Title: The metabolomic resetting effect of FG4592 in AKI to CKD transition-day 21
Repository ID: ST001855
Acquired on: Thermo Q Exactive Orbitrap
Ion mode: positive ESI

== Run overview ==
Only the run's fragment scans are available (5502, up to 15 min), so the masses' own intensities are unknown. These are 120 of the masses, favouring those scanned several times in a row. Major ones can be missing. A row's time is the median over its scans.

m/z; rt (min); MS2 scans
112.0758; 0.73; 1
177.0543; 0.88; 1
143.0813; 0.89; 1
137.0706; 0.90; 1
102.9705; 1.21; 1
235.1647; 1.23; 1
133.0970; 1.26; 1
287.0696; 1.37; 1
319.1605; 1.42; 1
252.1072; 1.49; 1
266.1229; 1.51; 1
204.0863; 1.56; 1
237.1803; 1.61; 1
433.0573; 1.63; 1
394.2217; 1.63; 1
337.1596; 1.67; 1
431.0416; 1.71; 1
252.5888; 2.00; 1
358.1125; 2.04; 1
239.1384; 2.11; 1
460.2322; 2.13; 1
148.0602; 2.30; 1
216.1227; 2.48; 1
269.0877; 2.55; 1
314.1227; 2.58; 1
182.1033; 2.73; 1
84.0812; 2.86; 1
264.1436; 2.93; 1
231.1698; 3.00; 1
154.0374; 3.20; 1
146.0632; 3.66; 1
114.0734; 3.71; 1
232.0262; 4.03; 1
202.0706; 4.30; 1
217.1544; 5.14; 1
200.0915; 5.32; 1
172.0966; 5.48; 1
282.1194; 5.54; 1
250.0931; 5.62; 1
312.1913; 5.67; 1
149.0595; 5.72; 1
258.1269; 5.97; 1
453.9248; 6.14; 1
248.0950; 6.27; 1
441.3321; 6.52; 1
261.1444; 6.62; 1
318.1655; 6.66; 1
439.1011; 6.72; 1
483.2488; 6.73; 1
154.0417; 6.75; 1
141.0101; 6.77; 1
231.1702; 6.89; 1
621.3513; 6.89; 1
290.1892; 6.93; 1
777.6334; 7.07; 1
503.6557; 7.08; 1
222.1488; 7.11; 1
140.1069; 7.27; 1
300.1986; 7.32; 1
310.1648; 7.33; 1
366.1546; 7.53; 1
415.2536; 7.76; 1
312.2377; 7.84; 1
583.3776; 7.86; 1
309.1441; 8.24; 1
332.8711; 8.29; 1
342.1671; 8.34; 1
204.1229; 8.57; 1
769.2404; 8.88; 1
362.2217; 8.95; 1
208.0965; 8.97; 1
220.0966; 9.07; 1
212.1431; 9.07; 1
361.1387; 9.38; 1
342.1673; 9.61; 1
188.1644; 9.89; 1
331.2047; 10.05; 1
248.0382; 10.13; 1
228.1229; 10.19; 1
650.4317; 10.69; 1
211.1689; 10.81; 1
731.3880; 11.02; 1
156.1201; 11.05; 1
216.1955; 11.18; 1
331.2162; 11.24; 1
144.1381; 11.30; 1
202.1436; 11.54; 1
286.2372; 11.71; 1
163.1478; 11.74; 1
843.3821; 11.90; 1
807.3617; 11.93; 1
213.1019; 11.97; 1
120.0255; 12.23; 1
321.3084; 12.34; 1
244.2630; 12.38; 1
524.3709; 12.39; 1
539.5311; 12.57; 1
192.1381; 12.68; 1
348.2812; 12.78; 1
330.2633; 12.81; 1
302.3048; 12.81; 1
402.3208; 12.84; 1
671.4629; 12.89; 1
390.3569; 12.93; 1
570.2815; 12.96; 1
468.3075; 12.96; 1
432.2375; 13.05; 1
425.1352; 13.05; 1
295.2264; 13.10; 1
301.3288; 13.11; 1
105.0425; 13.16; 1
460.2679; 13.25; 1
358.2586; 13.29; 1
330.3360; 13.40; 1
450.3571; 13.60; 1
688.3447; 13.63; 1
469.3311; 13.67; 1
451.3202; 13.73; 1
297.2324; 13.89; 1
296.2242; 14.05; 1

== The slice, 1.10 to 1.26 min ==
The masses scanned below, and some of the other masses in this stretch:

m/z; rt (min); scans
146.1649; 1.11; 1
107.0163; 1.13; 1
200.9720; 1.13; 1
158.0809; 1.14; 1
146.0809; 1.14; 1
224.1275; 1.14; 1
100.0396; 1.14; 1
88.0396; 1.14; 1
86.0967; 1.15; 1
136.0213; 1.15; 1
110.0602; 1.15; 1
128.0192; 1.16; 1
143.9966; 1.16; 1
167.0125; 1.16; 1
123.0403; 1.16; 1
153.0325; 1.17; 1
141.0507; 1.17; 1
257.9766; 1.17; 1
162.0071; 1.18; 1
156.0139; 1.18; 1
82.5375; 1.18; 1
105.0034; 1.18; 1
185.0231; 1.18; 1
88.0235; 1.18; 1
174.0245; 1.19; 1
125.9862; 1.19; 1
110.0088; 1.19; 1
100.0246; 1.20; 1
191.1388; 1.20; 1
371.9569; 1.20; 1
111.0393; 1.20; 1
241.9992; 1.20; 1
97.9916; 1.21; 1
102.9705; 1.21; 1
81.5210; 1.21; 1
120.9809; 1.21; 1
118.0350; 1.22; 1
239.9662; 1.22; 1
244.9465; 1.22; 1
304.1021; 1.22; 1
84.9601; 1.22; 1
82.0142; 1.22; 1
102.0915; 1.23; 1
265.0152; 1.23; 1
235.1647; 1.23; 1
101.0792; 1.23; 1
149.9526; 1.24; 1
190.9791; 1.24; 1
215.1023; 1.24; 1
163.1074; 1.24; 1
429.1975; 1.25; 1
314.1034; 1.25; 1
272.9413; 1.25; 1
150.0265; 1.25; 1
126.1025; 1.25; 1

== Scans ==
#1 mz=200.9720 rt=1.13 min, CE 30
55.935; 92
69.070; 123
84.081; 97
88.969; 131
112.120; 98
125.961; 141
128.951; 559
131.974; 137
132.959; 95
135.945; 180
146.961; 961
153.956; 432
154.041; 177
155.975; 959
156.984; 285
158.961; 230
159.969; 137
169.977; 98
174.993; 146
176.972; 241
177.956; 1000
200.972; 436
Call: Reads as inorganic or metal-containing ion.

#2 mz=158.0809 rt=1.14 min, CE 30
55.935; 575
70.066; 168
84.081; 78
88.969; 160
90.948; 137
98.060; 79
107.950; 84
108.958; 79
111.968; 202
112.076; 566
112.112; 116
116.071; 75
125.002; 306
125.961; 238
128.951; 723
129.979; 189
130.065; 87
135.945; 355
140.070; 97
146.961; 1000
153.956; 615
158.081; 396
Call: The ion is C7H12NO3+. This scan alone may not settle the call. Much of the strong signal is not assigned to this ion. The spectrum may be mixed.

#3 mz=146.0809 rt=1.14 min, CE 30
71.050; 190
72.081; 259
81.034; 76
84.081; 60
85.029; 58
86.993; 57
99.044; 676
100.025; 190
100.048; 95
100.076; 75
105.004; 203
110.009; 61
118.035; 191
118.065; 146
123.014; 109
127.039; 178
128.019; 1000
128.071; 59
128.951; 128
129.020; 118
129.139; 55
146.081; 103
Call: Ion formula probably C6H12NO3+. Much of the strong signal is not assigned to this ion. The spectrum may be mixed.

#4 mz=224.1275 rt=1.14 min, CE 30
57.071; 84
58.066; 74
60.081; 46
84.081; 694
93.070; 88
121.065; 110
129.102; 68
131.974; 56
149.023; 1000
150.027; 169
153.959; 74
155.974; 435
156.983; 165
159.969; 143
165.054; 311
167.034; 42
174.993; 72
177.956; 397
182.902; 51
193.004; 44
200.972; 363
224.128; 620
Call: Ion formula probably C12H18NO3+. Much of the strong signal is not assigned to this ion. The spectrum may be mixed.

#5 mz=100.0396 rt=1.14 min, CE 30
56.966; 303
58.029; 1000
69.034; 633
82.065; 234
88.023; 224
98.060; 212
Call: Ion formula probably C4H6NO2+. The spectrum may be mixed.

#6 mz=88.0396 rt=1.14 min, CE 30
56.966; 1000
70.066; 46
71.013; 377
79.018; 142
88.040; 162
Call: Ion formula probably C3H6NO2+. Much of the strong signal is not assigned to this ion.

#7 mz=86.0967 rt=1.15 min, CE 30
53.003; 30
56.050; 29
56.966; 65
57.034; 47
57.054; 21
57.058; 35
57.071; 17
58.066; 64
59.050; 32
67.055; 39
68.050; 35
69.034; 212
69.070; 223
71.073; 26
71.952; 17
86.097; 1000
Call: Likely formula C5H11N ([M+H]+, ion C5H12N+).

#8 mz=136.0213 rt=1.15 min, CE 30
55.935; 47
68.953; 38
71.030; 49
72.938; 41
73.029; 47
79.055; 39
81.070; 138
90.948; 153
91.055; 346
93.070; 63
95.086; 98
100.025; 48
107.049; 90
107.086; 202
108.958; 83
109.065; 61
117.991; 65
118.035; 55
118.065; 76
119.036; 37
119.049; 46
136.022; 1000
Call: Ion formula probably C7H6NS+. The call may need more than this one scan. The spectrum may be mixed.

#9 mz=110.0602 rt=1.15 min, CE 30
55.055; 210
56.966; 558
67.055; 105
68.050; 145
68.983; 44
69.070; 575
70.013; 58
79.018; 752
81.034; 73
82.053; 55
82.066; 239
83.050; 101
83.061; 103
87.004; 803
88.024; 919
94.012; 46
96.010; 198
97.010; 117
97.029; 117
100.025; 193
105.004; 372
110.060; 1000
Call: Ion formula probably C6H8NO+. The call may need more than this one scan. Much of the strong signal is not assigned to this ion. The spectrum may be mixed.

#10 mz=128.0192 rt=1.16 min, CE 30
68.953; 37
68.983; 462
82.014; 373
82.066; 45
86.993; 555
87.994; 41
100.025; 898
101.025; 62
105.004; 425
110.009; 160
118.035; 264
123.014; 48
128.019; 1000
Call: Reads as magnesium adduct ion (MgC3H6NO3+).

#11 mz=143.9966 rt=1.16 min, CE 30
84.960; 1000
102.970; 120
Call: Reads as calcium adduct ion (CaC4H5N2Na+).

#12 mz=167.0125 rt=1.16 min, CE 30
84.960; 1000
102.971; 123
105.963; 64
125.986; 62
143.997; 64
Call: Reads as inorganic or metal-containing ion.

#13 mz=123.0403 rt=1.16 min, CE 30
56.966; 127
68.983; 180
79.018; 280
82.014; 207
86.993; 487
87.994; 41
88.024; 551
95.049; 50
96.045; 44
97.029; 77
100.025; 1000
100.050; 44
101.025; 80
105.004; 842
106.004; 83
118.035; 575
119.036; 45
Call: Reads as magnesium adduct ion (MgC4H7N2O+).

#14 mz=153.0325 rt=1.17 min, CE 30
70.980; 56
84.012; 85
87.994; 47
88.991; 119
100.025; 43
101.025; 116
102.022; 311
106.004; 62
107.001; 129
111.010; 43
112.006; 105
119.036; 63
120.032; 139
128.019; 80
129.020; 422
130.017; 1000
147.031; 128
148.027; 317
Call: Reads as magnesium adduct ion (MgC5H9N2S+).

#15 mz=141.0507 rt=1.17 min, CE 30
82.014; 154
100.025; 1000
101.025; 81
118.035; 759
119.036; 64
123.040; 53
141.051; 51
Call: Reads as magnesium adduct ion (MgC4H9N2O2+).

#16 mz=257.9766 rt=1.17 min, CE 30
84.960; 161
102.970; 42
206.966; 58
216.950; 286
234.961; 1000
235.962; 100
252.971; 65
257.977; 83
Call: Reads as inorganic or metal-containing ion.

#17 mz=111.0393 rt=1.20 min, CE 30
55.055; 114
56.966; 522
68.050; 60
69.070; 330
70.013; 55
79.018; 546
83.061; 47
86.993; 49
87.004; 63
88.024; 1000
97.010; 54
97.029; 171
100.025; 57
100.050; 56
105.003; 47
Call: No confident formula. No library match.

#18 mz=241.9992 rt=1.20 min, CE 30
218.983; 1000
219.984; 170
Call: Reads as inorganic or metal-containing ion.

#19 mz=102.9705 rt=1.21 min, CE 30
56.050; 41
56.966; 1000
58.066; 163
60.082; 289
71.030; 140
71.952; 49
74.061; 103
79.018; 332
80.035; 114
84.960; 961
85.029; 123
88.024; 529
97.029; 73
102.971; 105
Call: Reads as calcium adduct ion (CaC2H2NNa+).

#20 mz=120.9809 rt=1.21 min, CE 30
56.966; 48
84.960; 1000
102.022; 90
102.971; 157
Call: Reads as inorganic or metal-containing ion.

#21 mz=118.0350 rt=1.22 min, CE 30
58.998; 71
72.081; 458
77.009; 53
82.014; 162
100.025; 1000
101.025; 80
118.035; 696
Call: Reads as magnesium adduct ion (MgC2H8NO3+). The spectrum may be mixed.

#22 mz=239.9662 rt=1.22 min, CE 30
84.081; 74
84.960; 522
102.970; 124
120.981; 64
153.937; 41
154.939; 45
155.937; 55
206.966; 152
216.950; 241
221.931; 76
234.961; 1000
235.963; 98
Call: Reads as inorganic or metal-containing ion.

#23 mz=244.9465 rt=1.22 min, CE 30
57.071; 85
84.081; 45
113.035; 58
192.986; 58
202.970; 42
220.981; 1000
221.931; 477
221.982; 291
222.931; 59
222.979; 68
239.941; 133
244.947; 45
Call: Reads as inorganic or metal-containing ion.

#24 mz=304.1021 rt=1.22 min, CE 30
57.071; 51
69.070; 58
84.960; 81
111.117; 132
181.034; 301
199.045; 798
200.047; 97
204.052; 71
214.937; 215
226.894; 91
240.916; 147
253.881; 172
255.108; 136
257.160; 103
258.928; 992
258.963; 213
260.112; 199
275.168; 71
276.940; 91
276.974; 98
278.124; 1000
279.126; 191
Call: Mass differences fit CO2 to 260.112. Low-mass fragments fit 69.070 C5H9+, 57.071 C4H9+. No confident formula. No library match.

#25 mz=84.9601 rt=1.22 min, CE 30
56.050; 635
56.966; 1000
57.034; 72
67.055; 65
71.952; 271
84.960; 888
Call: Mass differences fit CO to 56.966. No confident formula. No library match.

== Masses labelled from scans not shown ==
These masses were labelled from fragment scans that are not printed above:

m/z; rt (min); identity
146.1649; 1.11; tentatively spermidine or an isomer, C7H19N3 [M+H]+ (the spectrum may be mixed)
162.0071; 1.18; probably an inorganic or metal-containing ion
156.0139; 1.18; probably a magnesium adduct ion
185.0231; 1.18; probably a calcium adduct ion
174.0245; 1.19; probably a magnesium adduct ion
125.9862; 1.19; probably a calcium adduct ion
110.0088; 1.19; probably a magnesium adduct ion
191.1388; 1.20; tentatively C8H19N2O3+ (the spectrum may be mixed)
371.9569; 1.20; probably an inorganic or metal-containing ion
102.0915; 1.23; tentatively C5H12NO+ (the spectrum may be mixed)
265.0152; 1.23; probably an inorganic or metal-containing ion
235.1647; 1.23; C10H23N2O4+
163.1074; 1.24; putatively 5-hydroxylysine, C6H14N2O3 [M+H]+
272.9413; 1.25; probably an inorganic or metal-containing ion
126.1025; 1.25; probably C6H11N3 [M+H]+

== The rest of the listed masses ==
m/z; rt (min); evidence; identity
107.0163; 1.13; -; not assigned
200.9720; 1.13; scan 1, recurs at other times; probably an inorganic or metal-containing ion (perhaps background, or a peak's tail)
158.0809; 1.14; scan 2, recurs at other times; probably C7H12NO3+ (the spectrum may be mixed) (perhaps background, or a peak's tail)
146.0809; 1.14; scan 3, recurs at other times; tentatively C6H12NO3+ (the spectrum may be mixed) (perhaps background, or a peak's tail)
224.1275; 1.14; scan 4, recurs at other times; tentatively C12H18NO3+ (the spectrum may be mixed) (perhaps background, or a peak's tail)
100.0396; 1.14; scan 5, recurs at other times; tentatively C4H6NO2+ (the spectrum may be mixed) (perhaps background, or a peak's tail)
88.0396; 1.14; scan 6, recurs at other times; tentatively C3H6NO2+ (the spectrum may be mixed) (perhaps background, or a peak's tail)
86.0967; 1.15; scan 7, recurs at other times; probably C5H11N [M+H]+ (perhaps background, or a peak's tail)
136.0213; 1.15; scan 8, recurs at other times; tentatively C7H6NS+ (the spectrum may be mixed) (perhaps background, or a peak's tail)
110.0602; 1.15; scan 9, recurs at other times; tentatively C6H8NO+ (the spectrum may be mixed) (perhaps background, or a peak's tail)
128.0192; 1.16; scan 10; probably a magnesium adduct ion
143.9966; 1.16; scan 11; probably a calcium adduct ion
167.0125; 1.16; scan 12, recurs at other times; probably an inorganic or metal-containing ion (perhaps background, or a peak's tail)
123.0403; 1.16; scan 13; probably a magnesium adduct ion
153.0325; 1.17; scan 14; probably a magnesium adduct ion
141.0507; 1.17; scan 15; probably a magnesium adduct ion
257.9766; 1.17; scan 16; probably an inorganic or metal-containing ion
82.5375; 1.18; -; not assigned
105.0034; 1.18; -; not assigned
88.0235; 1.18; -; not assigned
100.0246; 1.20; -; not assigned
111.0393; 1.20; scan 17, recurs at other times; not assigned (perhaps background, or a peak's tail)
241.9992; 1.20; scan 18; probably an inorganic or metal-containing ion
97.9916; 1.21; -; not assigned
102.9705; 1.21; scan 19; probably a calcium adduct ion
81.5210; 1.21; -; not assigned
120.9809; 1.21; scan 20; probably an inorganic or metal-containing ion
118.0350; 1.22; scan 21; probably a magnesium adduct ion
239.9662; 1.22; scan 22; probably an inorganic or metal-containing ion
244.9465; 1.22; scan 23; probably an inorganic or metal-containing ion
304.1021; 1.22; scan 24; not assigned
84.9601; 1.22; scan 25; not assigned
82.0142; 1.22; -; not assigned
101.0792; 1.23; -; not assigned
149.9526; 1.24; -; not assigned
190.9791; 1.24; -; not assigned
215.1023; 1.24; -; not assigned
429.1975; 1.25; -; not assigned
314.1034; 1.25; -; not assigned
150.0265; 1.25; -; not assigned